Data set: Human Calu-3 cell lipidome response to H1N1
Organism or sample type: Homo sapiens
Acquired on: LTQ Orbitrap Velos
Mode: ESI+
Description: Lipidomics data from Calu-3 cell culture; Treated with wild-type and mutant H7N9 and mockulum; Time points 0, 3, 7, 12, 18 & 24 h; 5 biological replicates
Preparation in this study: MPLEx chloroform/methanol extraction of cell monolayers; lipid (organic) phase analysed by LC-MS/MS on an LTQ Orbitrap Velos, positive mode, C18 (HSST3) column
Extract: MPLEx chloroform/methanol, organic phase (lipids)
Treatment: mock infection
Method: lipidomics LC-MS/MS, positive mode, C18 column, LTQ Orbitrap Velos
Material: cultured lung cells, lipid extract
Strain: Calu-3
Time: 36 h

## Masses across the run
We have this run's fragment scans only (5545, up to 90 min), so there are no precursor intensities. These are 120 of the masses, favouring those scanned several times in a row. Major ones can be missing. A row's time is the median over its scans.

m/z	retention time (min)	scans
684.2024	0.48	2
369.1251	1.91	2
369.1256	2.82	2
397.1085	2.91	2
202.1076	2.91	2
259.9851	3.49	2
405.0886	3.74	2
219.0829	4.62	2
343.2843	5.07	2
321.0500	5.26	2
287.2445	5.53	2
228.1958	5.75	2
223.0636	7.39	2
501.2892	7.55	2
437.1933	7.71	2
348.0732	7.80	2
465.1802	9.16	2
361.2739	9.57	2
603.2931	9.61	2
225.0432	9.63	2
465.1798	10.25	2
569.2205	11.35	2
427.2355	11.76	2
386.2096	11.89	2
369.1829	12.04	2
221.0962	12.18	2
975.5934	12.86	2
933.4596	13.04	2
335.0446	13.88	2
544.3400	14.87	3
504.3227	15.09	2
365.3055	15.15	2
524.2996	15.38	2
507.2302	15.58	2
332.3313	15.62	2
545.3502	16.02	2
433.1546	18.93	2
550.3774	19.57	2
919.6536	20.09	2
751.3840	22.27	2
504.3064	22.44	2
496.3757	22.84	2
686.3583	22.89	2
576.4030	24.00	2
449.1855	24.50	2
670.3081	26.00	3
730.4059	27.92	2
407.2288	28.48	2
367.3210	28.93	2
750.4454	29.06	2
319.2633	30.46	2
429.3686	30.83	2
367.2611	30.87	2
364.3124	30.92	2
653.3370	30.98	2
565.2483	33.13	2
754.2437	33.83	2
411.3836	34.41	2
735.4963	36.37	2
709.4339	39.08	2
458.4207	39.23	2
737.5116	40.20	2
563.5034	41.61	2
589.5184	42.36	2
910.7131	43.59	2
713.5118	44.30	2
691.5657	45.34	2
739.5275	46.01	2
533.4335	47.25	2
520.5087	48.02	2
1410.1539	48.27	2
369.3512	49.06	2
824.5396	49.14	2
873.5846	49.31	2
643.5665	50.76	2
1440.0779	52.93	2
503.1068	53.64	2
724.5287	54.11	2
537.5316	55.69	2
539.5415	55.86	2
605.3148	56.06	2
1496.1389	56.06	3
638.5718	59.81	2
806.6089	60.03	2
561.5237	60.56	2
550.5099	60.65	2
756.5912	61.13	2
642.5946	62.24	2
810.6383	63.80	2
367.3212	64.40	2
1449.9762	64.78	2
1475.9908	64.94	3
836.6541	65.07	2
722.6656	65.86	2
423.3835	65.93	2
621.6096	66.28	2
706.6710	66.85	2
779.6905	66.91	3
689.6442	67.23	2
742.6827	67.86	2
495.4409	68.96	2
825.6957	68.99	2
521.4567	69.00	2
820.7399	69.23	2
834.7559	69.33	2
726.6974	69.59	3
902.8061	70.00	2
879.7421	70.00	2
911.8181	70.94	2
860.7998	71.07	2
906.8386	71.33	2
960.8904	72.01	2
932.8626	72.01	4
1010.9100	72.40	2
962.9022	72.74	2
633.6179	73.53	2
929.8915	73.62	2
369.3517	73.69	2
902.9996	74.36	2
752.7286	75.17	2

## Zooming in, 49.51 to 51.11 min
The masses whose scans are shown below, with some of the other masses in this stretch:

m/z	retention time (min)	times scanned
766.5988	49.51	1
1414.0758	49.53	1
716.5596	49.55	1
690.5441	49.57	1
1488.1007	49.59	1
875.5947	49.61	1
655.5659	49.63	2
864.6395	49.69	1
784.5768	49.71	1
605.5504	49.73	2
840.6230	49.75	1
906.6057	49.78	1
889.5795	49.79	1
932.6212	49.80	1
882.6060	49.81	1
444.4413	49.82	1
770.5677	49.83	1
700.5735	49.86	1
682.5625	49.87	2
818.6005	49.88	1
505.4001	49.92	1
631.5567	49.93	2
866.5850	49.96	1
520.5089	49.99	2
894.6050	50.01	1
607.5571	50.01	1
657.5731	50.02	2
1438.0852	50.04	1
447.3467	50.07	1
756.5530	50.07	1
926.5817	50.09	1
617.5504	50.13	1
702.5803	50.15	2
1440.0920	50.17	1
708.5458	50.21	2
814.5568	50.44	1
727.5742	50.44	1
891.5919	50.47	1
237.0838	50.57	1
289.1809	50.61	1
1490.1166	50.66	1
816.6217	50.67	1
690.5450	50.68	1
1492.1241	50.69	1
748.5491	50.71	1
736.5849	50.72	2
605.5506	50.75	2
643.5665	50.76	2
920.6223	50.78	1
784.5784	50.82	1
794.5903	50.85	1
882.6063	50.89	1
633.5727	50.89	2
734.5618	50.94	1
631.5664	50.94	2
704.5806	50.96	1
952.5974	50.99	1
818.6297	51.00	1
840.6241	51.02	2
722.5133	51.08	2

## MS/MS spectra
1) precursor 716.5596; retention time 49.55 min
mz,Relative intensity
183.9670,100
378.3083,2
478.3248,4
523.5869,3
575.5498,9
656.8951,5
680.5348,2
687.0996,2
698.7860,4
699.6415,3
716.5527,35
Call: Best ion formula, uncertain: C40H79NO7P+. A better scan would help confirm this. Much of the strong signal is not assigned to this ion.

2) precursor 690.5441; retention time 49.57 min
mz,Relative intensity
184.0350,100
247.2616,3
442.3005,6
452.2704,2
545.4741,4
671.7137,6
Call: Composition C38H77NO7P+; not identified further. A better scan would help confirm this.

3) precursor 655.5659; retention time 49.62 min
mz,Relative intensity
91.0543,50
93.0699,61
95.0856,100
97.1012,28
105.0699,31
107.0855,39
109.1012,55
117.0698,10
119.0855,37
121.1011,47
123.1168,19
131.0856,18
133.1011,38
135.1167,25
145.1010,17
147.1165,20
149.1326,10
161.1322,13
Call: C43H75O4+; most likely C43H76O5 as [M+H-H2O]+. No structure assigned. Likely class: Glycerolipids.
Assigned peaks: 91.0543 C7H7+; 93.0699 C7H9+; 95.0856 C7H11+; 97.1012 C7H13+; 105.0699 C8H9+; 107.0855 C8H11+; 109.1012 C8H13+; 117.0698 C9H9+; 119.0855 C9H11+; 121.1011 C9H13+; 123.1168 C9H15+; 131.0856 C10H11+; 133.1011 C10H13+; 135.1167 C10H15+; 145.1010 C11H13+; 147.1165 C11H15+; 149.1326 C11H17+; 161.1322 C12H17+

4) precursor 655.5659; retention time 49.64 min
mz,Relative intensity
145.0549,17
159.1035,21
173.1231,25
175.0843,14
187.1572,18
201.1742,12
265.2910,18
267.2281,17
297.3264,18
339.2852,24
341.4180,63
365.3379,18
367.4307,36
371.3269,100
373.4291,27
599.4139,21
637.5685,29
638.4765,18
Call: Best ion formula, uncertain: C43H75O4+.

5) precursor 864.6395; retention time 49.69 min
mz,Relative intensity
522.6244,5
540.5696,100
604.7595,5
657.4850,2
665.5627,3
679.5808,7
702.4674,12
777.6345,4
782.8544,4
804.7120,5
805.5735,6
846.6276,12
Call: A weak lead: Hex2Cer 34:0;O2, C46H89NO13, [M+H]+. A better scan would help confirm this.
Assigned peaks: 540.5696 C35H74NO2+; 846.6276 C46H88NO12+ loss of H2O

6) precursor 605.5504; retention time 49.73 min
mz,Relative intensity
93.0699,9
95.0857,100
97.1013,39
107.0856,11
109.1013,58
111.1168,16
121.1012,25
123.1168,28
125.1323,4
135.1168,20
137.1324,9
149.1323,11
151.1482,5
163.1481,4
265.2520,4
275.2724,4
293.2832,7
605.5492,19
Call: C39H73O4+; most likely C39H74O5 as [M+H-H2O]+. No structure assigned.
Assigned peaks: 93.0699 C7H9+; 95.0857 C7H11+; 97.1013 C7H13+; 107.0856 C8H11+; 109.1013 C8H13+; 111.1168 C8H15+; 121.1012 C9H13+; 123.1168 C9H15+; 135.1168 C10H15+; 137.1324 C10H17+; 149.1323 C11H17+; 151.1482 C11H19+; 163.1481 C12H19+; 293.2832 C20H37O+; 605.5492 precursor

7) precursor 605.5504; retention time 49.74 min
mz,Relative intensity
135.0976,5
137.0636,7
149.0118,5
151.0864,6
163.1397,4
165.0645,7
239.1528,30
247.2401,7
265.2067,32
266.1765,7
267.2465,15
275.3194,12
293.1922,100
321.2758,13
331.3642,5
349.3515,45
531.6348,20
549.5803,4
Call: Composition C39H73O4+; not identified further. A better scan would help confirm this.

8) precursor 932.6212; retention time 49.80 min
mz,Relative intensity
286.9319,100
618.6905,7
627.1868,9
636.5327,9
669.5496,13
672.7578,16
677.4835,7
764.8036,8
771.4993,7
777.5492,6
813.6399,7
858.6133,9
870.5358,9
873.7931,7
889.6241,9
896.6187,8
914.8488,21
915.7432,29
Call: Best ion formula, uncertain: C49H91NO13P+. A better scan would help confirm this.
Assigned peaks: 286.9319 C4H2NO12P+•; 618.6905 C43H88N+; 636.5327 C35H75NO6P+; 669.5496 C46H71NO2+•; 771.4993 C38H76O13P+; 813.6399 C47H90O8P+

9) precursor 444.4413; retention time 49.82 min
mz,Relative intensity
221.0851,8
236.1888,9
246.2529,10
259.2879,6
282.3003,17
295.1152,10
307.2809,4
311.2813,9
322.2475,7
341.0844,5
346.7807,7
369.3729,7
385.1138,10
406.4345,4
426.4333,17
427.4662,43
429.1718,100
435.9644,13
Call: Best ion formula, uncertain: C27H58NO3+. Much of the strong signal is not assigned to this ion.

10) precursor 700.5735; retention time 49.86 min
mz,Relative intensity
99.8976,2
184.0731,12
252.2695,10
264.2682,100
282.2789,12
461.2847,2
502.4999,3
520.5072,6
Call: [M+H]+ of HexCer 18:1;O2/16:0, C40H77NO8 (rule-based lipid annotation). Double-bond positions are not determined.
Assigned peaks: 252.2695 C17H34N+; 264.2682 C18H34N+; 282.2789 C18H36NO+; 520.5072 C34H66NO2+

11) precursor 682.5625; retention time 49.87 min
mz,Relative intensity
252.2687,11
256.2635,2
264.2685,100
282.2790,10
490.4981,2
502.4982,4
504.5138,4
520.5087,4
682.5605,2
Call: C40H76NO7+; most likely C40H77NO8 as [M+H-H2O]+. No structure assigned. Likely class: Sphingolipids.
Assigned peaks: 252.2687 C17H34N+; 264.2685 C18H34N+; 282.2790 C18H36NO+; 504.5138 C34H66NO+; 520.5087 C34H66NO2+; 682.5605 precursor

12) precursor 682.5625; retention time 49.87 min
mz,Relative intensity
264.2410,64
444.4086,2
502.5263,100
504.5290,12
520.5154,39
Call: Reads as inorganic or metal-containing ion.

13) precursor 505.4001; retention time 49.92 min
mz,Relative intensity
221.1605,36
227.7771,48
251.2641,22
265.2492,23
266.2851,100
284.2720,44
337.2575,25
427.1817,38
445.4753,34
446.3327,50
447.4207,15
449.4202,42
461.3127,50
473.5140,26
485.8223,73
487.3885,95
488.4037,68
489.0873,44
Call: Best ion formula, uncertain: C30H53N2O4+.

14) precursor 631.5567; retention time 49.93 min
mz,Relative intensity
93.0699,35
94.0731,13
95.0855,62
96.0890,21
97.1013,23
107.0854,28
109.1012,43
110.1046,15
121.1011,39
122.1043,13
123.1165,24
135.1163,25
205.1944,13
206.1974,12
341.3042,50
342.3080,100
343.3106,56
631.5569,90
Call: Low-mass fragments fit 135.1163 C10H15+, 123.1165 C9H15+, 121.1011 C9H13+, 109.1012 C8H13+, 107.0854 C8H11+, 97.1013 C7H13+, 95.0855 C7H11+, 93.0699 C7H9+.

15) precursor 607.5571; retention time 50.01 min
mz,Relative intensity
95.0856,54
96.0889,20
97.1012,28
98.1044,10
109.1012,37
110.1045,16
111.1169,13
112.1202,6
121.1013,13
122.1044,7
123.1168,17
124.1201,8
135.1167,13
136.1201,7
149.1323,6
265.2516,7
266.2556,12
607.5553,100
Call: Low-mass fragments fit 149.1323 C11H17+, 135.1167 C10H15+, 123.1168 C9H15+, 121.1013 C9H13+, 111.1169 C8H15+, 109.1012 C8H13+, 97.1012 C7H13+, 95.0856 C7H11+.

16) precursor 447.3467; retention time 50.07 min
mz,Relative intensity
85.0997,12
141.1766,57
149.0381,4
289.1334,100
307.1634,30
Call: C28H47O4+; most likely C28H46O4 as [M+H]+. No structure assigned. Much of the strong signal is not assigned to this ion.

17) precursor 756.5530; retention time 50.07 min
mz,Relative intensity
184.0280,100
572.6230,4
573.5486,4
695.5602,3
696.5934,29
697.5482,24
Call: Best ion formula, uncertain: C42H79NO8P+.
Assigned peaks: 184.0280 C8H9O3P+•

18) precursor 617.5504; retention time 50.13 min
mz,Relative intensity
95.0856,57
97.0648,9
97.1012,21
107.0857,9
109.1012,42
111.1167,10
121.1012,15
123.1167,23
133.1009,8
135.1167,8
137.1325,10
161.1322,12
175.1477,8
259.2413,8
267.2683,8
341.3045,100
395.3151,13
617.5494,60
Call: Best ion formula, uncertain: C40H73O4+.
Assigned peaks: 95.0856 C7H11+; 97.0648 C6H9O+; 97.1012 C7H13+; 107.0857 C8H11+; 109.1012 C8H13+; 111.1167 C8H15+; 121.1012 C9H13+; 123.1167 C9H15+; 133.1009 C10H13+; 135.1167 C10H15+; 137.1325 C10H17+; 161.1322 C12H17+; 175.1477 C13H19+; 259.2413 C19H31+; 267.2683 C18H35O+; 341.3045 C21H41O3+; 395.3151 C24H43O4+; 617.5494 precursor

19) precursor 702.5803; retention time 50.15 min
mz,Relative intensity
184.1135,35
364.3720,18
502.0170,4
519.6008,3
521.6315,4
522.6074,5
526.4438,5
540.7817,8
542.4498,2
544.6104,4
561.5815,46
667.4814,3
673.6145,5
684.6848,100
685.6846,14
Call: Best ion formula, uncertain: C40H81NO6P+. A better scan would help confirm this. Much of the strong signal is not assigned to this ion.

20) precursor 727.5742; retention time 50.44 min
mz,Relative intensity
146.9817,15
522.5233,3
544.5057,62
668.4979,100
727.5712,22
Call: C39H81N2NaO6P+; most likely C39H81N2O6P as [M+Na]+. No structure assigned. Likely class: Sphingolipids.
Assigned peaks: 146.9817 C2H5NaO4P+; 544.5057 C34H67NNaO2+; 668.4979 C36H72NNaO6P+ loss of C3H9N; 727.5712 precursor

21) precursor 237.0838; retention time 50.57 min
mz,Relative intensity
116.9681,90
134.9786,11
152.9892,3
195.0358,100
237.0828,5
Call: Reads as inorganic or metal-containing ion.

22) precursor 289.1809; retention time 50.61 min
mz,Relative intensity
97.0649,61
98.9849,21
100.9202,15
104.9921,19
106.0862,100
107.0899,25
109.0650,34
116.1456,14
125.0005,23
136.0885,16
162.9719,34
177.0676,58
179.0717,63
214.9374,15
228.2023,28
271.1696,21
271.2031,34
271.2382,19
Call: Mass differences fit H2O to 271.1696. Low-mass fragments fit 109.0650 C7H9O+, 97.0649 C6H9O+.

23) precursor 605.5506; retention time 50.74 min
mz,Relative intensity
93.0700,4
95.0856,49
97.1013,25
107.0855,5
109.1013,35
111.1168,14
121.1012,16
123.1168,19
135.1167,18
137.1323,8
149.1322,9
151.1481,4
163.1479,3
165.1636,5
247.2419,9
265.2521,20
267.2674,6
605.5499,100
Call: C39H73O4+; most likely C39H74O5 as [M+H-H2O]+. No structure assigned. Likely class: Glycerolipids.
Assigned peaks: 93.0700 C7H9+; 95.0856 C7H11+; 97.1013 C7H13+; 107.0855 C8H11+; 109.1013 C8H13+; 111.1168 C8H15+; 121.1012 C9H13+; 123.1168 C9H15+; 135.1167 C10H15+; 137.1323 C10H17+; 149.1322 C11H17+; 151.1481 C11H19+; 163.1479 C12H19+; 165.1636 C12H21+; 247.2419 C18H31+; 265.2521 C18H33O+; 267.2674 C18H35O+; 605.5499 precursor

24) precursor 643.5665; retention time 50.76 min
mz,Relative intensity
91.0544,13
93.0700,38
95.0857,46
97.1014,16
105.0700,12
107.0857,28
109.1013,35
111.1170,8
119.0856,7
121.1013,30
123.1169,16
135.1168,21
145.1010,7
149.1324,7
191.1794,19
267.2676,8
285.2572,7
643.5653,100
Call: Best ion formula, uncertain: C42H75O4+.
Assigned peaks: 91.0544 C7H7+; 93.0700 C7H9+; 95.0857 C7H11+; 97.1014 C7H13+; 105.0700 C8H9+; 107.0857 C8H11+; 109.1013 C8H13+; 111.1170 C8H15+; 119.0856 C9H11+; 121.1013 C9H13+; 123.1169 C9H15+; 135.1168 C10H15+; 145.1010 C11H13+; 149.1324 C11H17+; 191.1794 C14H23+; 267.2676 C18H35O+; 285.2572 C21H33+; 643.5653 precursor

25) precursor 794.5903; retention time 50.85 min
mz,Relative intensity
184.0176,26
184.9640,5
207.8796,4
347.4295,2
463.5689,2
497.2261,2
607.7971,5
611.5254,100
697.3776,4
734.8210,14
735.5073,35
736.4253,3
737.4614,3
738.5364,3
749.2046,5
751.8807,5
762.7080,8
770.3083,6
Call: Best ion formula, uncertain: C42H85NO10P+.
Assigned peaks: 611.5254 C37H71O6+

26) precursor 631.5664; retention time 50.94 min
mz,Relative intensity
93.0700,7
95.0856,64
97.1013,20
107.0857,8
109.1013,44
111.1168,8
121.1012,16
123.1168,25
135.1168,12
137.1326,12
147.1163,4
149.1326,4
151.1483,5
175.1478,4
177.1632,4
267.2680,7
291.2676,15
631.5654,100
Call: Best ion formula, uncertain: C41H75O4+.
Assigned peaks: 93.0700 C7H9+; 95.0856 C7H11+; 97.1013 C7H13+; 107.0857 C8H11+; 109.1013 C8H13+; 111.1168 C8H15+; 121.1012 C9H13+; 123.1168 C9H15+; 135.1168 C10H15+; 137.1326 C10H17+; 147.1163 C11H15+; 149.1326 C11H17+; 151.1483 C11H19+; 175.1478 C13H19+; 177.1632 C13H21+; 267.2680 C18H35O+; 291.2676 C20H35O+; 631.5654 precursor

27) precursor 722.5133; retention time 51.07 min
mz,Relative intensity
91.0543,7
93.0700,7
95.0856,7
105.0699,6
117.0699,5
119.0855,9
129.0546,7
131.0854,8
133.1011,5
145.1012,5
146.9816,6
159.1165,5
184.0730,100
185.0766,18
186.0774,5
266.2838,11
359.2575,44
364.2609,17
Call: Composition C41H73NO7P+; not identified further. Likely class: Glycerophospholipids.
Assigned peaks: 91.0543 C7H7+; 93.0700 C7H9+; 95.0856 C7H11+; 105.0699 C8H9+; 117.0699 C9H9+; 119.0855 C9H11+; 129.0546 C6H9O3+; 131.0854 C10H11+; 133.1011 C10H13+; 145.1012 C11H13+; 159.1165 C12H15+; 184.0730 C5H15NO4P+; 266.2838 C18H36N+; 359.2575 C23H35O3+; 364.2609 C18H39NO4P+

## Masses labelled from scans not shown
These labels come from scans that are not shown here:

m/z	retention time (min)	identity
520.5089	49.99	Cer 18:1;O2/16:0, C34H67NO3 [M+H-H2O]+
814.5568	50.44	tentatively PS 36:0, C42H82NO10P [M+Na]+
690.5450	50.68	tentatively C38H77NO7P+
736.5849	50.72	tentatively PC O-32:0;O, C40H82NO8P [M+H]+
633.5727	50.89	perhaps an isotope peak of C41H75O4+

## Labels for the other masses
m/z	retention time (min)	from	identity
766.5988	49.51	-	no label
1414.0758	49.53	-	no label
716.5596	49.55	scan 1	tentatively C40H79NO7P+ (the spectrum may be mixed)
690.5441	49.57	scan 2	probably C38H77NO7P+
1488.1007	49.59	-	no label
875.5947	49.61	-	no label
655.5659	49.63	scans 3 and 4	probably C43H76O5 [M+H-H2O]+
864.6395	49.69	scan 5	tentatively Hex2Cer 34:0;O2, C46H89NO13 [M+H]+
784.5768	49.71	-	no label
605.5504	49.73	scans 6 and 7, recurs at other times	probably C39H74O5 [M+H-H2O]+ (perhaps background, or a peak's tail)
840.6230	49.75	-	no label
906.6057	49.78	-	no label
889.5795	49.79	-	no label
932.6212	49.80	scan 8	tentatively C49H91NO13P+
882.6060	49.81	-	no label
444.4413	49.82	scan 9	tentatively C27H58NO3+ (the spectrum may be mixed)
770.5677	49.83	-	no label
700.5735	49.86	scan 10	HexCer 18:1;O2/16:0, C40H77NO8 [M+H]+
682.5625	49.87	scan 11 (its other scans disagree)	probably C40H77NO8 [M+H-H2O]+
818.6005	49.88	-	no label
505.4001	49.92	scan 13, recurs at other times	tentatively C30H53N2O4+ (perhaps background, or a peak's tail)
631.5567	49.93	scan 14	no label
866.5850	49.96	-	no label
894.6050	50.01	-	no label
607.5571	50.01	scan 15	no label
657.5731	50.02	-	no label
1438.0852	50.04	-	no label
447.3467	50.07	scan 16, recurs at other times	probably C28H46O4 [M+H]+ (the spectrum may be mixed) (perhaps background, or a peak's tail)
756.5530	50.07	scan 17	tentatively C42H79NO8P+
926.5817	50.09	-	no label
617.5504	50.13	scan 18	tentatively C40H73O4+
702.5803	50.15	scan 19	tentatively C40H81NO6P+ (the spectrum may be mixed)
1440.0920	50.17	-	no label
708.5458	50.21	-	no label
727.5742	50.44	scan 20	probably C39H81N2O6P [M+Na]+
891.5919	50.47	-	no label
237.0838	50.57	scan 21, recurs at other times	probably an inorganic or metal-containing ion (perhaps background, or a peak's tail)
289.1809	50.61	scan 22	no label
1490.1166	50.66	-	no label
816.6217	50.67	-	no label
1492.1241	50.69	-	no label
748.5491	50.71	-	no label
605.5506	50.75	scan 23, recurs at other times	probably C39H74O5 [M+H-H2O]+ (perhaps background, or a peak's tail)
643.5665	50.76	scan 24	tentatively C42H75O4+
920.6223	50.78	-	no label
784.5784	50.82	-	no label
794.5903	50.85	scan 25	tentatively C42H85NO10P+
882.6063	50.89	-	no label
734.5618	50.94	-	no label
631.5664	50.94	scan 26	tentatively C41H75O4+
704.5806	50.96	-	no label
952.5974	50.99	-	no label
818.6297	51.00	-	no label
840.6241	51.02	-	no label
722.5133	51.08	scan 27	C41H73NO7P+